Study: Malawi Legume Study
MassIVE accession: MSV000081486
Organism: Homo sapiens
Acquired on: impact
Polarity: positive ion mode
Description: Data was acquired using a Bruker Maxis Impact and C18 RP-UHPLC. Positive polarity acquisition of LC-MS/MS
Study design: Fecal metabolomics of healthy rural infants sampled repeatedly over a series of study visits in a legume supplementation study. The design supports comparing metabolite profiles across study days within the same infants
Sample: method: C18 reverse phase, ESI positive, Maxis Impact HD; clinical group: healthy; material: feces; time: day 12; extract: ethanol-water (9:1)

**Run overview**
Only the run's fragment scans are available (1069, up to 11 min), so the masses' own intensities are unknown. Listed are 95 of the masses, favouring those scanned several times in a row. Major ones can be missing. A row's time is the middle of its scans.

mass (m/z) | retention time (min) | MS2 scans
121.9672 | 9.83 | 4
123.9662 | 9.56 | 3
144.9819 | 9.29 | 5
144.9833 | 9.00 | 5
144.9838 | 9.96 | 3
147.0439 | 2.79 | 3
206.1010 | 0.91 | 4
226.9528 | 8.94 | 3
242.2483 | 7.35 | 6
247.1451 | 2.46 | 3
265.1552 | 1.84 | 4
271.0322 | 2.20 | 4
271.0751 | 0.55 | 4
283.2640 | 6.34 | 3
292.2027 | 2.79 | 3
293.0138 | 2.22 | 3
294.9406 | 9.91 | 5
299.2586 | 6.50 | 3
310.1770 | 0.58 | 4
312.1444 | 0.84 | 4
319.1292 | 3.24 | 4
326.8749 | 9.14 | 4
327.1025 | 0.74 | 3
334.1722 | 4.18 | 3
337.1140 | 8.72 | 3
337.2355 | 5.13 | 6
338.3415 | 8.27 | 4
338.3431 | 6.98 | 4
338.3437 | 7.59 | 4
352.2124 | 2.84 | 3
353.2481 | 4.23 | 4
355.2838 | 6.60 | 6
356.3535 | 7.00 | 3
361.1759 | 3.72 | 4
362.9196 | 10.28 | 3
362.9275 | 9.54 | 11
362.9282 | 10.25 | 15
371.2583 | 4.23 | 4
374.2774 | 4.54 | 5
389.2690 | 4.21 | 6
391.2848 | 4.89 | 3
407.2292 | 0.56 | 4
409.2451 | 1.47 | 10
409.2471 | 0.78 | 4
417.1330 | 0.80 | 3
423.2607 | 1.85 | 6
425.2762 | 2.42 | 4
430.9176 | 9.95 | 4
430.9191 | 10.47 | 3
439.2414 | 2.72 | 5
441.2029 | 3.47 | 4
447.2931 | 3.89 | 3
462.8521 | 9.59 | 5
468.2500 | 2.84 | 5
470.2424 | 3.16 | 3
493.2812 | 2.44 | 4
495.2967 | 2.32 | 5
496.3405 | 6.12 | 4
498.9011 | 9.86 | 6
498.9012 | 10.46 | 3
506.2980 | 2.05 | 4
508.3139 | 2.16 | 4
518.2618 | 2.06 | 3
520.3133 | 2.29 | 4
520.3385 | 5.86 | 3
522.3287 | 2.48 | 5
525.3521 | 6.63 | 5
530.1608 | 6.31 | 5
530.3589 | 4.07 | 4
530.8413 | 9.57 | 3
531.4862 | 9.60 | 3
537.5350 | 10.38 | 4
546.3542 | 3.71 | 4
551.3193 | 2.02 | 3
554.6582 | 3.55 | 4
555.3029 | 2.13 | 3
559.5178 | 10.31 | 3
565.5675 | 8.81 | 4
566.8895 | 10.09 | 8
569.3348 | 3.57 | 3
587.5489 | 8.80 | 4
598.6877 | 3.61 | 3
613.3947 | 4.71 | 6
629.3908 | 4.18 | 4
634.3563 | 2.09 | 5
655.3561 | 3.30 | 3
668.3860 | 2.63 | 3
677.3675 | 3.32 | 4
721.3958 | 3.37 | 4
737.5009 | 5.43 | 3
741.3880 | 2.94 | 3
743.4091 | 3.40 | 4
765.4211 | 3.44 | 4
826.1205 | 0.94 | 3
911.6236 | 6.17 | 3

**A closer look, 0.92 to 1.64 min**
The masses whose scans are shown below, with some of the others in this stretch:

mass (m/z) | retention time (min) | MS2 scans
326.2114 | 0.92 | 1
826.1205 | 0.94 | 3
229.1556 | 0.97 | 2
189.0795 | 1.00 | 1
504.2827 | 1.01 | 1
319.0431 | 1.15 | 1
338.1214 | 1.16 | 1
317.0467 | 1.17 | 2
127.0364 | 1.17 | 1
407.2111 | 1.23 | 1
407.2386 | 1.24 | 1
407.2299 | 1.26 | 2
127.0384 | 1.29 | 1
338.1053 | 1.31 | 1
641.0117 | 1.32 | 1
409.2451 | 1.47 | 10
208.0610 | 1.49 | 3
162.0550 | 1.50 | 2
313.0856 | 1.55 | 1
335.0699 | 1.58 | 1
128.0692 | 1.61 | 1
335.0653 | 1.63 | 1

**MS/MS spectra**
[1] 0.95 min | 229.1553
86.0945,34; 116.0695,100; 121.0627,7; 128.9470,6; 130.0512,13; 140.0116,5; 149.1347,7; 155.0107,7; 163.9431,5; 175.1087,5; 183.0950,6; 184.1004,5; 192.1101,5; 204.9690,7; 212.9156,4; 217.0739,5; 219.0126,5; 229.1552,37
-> Best ion formula, uncertain: C11H21N2O3+. (p = 0.55). Likely class: Carboxylic acids and derivatives.
Chance of each structure for C11H20N2O3 [M+H]+: H-Ile-Pro-OH, CCC(C)C(N)C(=O)N1CCCC1C(=O)O: 21%; not listed: 79%
Fragment ions: 229.1552 C11H21N2O3+ precursor; 175.1087 C7H15N2O3+; 130.0512 C5H8NO3+; 116.0695 C5H10NO2+

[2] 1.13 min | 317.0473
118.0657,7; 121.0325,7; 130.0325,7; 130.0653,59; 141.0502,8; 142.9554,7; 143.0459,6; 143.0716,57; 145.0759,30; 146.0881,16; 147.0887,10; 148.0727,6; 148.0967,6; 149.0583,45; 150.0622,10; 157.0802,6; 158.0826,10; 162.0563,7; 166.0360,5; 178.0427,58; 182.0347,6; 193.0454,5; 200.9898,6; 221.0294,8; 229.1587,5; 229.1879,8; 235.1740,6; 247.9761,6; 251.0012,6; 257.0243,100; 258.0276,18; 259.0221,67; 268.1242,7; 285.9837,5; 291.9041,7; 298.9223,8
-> Best ion formula, uncertain: C13H15Cl2N2O3+. This scan alone may not settle the call. (p = 0.74).
Fragment ions: 257.0243 C11H11Cl2N2O+; 178.0427 C10H9ClN+; 162.0563 C9H8NO2+; 145.0759 C9H9N2+; 143.0716 C7H11O3+; 143.0459 C5H7N2O3+; 130.0653 C9H8N+; 118.0657 C8H8N+

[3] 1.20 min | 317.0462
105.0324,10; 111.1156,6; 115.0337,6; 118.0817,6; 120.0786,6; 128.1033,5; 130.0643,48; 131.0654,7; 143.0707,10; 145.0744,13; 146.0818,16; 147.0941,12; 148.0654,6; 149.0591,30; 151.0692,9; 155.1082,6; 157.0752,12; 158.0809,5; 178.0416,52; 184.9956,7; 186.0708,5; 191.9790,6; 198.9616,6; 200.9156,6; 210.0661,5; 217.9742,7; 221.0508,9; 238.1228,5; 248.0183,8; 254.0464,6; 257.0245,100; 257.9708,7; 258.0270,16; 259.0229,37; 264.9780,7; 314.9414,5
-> Best ion formula, uncertain: C13H15Cl2N2O3+. (p = 0.80).
Fragment ions: 257.9708 C10H6Cl2NO3+; 257.0245 C11H11Cl2N2O+; 221.0508 C10H15Cl2O+; 178.0416 C10H9ClN+; 157.0752 C10H9N2+; 149.0591 C9H9O2+; 146.0818 C6H12NO3+; 143.0707 C7H11O3+; 130.0643 C9H8N+; 105.0324 C7H5O+

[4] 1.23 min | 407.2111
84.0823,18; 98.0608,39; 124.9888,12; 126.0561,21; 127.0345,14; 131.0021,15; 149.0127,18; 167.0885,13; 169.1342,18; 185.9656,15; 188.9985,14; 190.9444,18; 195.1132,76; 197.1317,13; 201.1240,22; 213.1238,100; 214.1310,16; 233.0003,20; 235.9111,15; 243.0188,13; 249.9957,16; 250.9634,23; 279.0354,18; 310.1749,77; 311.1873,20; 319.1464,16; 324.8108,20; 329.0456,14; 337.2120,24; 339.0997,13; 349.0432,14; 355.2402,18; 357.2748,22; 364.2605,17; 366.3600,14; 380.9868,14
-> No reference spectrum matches. No formula scored well. Small ions: 126.0561 C6H8NO2+, 98.0608 C5H8NO+.

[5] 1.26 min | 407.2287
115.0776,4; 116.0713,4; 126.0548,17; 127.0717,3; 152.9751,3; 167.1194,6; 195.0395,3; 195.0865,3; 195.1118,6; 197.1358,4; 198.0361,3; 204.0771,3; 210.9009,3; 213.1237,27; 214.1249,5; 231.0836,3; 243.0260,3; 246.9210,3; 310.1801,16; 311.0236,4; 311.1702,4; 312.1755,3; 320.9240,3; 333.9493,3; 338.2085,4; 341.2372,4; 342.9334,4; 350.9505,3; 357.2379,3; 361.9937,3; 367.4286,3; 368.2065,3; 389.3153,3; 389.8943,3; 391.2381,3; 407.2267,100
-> Best ion formula, uncertain: C20H31N4O5+. (p = 0.56).
Chance of each structure for C20H30N4O5 [M+H]+: O=C(O)C1CCCN1C(=O)C1CCCN1C(=O)C1CCCN1C(=O)C1CCCN1 (in silico): 11%; O=C(OC(=O)C1CCCN1C(=O)C1CCCN1)C1CCCN1C(=O)C1CCCN1: 8%; not listed: 81%
Fragment ions: 407.2267 C20H31N4O5+ precursor; 338.2085 C17H28N3O4+; 311.1702 C14H23N4O4+; 213.1237 C10H17N2O3+; 204.0771 C10H10N3O2+; 195.1118 C10H15N2O2+; 195.0865 C8H11N4O2+; 195.0395 C8H7N2O4+; 126.0548 C6H8NO2+; 116.0713 C5H10NO2+

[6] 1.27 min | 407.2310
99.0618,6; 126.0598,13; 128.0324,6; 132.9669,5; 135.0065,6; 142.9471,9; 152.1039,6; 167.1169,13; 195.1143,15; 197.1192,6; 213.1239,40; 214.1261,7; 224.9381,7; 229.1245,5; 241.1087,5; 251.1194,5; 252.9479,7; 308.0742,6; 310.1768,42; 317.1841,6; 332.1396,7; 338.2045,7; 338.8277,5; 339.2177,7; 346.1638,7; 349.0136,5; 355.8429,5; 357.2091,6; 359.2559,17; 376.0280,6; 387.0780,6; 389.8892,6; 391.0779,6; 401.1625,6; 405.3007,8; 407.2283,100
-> Best ion formula, uncertain: C20H31N4O5+.

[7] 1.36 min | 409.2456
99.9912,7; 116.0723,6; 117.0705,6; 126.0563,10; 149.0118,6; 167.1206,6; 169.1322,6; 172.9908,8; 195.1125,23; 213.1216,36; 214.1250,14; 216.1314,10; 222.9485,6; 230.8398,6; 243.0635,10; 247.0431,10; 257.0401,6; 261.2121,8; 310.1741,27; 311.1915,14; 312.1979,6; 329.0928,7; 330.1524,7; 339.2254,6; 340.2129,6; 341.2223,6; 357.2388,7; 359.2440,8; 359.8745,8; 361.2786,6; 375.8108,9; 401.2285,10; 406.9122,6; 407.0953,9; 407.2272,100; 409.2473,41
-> Best ion formula, uncertain: C20H33N4O5+. This scan alone may not settle the call.

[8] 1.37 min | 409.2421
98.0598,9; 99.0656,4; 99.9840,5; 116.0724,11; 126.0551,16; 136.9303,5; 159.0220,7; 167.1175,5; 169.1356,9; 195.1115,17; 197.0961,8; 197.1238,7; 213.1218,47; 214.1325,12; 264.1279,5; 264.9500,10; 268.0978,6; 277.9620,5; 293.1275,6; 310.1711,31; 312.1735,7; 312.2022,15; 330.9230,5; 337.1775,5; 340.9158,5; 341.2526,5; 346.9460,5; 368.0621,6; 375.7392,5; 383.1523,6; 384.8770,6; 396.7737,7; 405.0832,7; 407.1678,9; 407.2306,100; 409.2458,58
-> Best ion formula, uncertain: C20H33N4O5+. This scan alone may not settle the call.

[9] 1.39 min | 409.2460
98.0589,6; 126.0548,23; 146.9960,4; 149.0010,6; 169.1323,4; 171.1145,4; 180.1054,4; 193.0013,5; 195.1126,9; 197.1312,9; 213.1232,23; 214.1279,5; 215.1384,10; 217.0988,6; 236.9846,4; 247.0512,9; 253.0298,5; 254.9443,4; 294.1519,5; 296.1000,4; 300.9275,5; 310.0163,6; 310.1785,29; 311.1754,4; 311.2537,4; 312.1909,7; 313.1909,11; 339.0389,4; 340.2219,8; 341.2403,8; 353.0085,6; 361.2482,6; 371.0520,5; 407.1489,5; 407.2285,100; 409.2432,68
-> Composition C20H33N4O5+; not identified further. This scan alone may not settle the call.

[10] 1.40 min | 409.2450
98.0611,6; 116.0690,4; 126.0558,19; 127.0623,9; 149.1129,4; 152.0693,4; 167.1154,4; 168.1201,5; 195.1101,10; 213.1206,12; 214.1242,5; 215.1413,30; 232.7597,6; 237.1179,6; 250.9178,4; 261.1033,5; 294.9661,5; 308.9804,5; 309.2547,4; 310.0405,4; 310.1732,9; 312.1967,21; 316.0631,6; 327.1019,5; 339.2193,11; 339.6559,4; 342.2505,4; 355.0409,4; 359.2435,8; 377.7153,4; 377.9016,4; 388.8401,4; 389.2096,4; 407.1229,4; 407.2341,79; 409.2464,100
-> Composition C20H33N4O5+; not identified further. This scan alone may not settle the call.

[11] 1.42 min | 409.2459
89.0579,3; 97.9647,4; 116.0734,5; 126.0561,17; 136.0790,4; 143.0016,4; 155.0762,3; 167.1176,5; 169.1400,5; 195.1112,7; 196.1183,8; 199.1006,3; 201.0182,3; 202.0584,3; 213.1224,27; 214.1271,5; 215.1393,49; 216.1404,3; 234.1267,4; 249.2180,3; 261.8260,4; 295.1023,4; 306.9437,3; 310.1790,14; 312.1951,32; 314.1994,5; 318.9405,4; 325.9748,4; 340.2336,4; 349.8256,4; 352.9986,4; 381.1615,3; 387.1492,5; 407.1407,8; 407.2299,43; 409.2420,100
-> Ion C20H33N4O5+, likely [M+H]+ of C20H32N4O5; structure open. (p = 0.87). Likely class: Polypeptides. This scan alone may not settle the call.
Chance of each structure for C20H32N4O5 [M+H]+: CC(C)C(NC(=O)C1CCCN1C(=O)C1CCCN1C(=O)C1CCCN1)C(=O)O (in silico): 19%; not listed: 81%
Fragment ions: 409.2420 C20H33N4O5+ precursor; 295.1023 C12H15N4O5+; 249.2180 C12H29N2O3+; 234.1267 C17H16N+; 215.1393 C10H19N2O3+; 213.1224 C10H17N2O3+; 196.1183 C7H18NO5+; 167.1176 C9H15N2O+; 126.0561 C6H8NO2+

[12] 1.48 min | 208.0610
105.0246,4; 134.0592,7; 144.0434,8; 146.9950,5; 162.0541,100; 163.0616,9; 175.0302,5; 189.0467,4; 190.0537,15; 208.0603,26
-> Ion C10H10NO4+, likely [M+H]+ of C10H9NO4; structure open. This scan alone may not settle the call. (p = 0.87).
Fragment ions: 208.0603 C10H10NO4+ precursor; 162.0541 C9H8NO2+; 144.0434 C9H6NO+; 134.0592 C8H8NO+

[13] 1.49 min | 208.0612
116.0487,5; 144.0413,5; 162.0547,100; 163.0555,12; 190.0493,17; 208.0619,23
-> Ion C10H10NO4+, likely [M+H]+ of C10H9NO4; structure open. This scan alone may not settle the call. (p = 0.92).
Fragment ions: 208.0619 C10H10NO4+ precursor; 190.0493 C10H8NO3+; 162.0547 C9H8NO2+; 116.0487 C8H6N+

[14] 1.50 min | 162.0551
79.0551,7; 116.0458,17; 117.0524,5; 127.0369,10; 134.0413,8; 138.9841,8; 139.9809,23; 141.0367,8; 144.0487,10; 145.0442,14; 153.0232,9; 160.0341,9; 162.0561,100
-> Best ion formula, uncertain: C9H8NO2+.

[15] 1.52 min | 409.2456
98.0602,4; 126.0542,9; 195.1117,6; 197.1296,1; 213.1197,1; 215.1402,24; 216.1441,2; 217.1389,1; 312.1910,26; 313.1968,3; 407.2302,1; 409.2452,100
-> Ion C20H33N4O5+, likely [M+H]+ of C20H32N4O5; structure open. (p = 0.99). Likely class: Polypeptides.
Chance of each structure for C20H32N4O5 [M+H]+: CC(C)C(NC(=O)C1CCCN1C(=O)C1CCCN1C(=O)C1CCCN1)C(=O)O (in silico): 23%; not listed: 77%
Fragment ions: 409.2452 C20H33N4O5+ precursor; 312.1910 C15H26N3O4+; 215.1402 C10H19N2O3+; 213.1197 C5H17N4O5+; 197.1296 C10H17N2O2+; 195.1117 C10H15N2O2+; 126.0542 C6H8NO2+; 98.0602 C5H8NO+

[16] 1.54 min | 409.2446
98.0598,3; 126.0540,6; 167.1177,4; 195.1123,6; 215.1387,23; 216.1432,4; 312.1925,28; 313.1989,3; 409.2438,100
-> Ion C20H33N4O5+, likely [M+H]+ of C20H32N4O5; structure open. (p = 1.00). Likely class: Polypeptides.
Chance of each structure for C20H32N4O5 [M+H]+: CC(C)C(NC(=O)C1CCCN1C(=O)C1CCCN1C(=O)C1CCCN1)C(=O)O (in silico): 23%; not listed: 77%
Fragment ions: 409.2438 C20H33N4O5+ precursor; 312.1925 C15H26N3O4+; 215.1387 C10H19N2O3+; 195.1123 C10H15N2O2+; 167.1177 C9H15N2O+; 98.0598 C5H8NO+

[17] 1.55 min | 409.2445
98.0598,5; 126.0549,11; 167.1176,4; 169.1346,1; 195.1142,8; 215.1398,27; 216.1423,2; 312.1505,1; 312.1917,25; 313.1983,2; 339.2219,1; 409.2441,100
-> Ion C20H33N4O5+, likely [M+H]+ of C20H32N4O5; structure open. (p = 0.93). Likely class: Polypeptides. This scan alone may not settle the call.
Chance of each structure for C20H32N4O5 [M+H]+: CC(C)C(NC(=O)C1CCCN1C(=O)C1CCCN1C(=O)C1CCCN1)C(=O)O (in silico): 21%; not listed: 79%
Fragment ions: 409.2441 C20H33N4O5+ precursor; 312.1917 C15H26N3O4+; 215.1398 C10H19N2O3+; 195.1142 C10H15N2O2+; 169.1346 C9H17N2O+; 167.1176 C9H15N2O+; 126.0549 C6H8NO2+; 98.0598 C5H8NO+

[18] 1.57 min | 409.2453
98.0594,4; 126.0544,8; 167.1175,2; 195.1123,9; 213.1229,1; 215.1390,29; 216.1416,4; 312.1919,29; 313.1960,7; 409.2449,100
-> Ion C20H33N4O5+, likely [M+H]+ of C20H32N4O5; structure open. (p = 0.99). Likely class: Polypeptides.
Chance of each structure for C20H32N4O5 [M+H]+: CC(C)C(NC(=O)C1CCCN1C(=O)C1CCCN1C(=O)C1CCCN1)C(=O)O (in silico): 23%; not listed: 77%
Fragment ions: 409.2449 C20H33N4O5+ precursor; 312.1919 C15H26N3O4+; 215.1390 C10H19N2O3+; 213.1229 C10H17N2O3+; 195.1123 C10H15N2O2+; 167.1175 C9H15N2O+; 126.0544 C6H8NO2+; 98.0594 C5H8NO+

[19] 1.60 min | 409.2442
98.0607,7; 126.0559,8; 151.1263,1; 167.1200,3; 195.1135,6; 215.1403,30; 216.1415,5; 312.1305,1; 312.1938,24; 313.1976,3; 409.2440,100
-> Ion C20H33N4O5+, likely [M+H]+ of C20H32N4O5; structure open. (p = 1.00).
Chance of each structure for C20H32N4O5 [M+H]+: CC(C)C(NC(=O)C1CCCN1C(=O)C1CCCN1C(=O)C1CCCN1)C(=O)O (in silico): 23%; not listed: 77%
Fragment ions: 409.2440 C20H33N4O5+ precursor; 215.1403 C10H19N2O3+; 195.1135 C10H15N2O2+; 126.0559 C6H8NO2+; 98.0607 C5H8NO+

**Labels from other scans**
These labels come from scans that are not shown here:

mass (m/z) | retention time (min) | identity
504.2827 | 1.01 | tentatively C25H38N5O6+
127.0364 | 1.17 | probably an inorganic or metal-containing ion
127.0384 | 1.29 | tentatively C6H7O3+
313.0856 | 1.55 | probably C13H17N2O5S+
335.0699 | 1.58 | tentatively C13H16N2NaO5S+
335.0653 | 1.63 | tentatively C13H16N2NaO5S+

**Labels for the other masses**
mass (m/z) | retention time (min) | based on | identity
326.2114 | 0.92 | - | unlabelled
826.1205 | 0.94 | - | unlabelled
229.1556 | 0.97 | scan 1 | tentatively C11H21N2O3+
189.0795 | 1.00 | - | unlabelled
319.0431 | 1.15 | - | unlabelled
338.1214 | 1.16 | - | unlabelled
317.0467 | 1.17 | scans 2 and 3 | tentatively C13H15Cl2N2O3+
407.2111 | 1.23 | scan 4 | unlabelled
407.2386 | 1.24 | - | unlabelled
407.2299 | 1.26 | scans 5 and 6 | tentatively C20H31N4O5+
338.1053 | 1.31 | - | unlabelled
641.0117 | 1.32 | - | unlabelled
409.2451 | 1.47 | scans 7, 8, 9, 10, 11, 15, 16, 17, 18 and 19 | probably C20H32N4O5 [M+H]+
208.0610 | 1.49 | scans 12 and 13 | probably C10H9NO4 [M+H]+
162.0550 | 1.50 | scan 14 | tentatively C9H8NO2+
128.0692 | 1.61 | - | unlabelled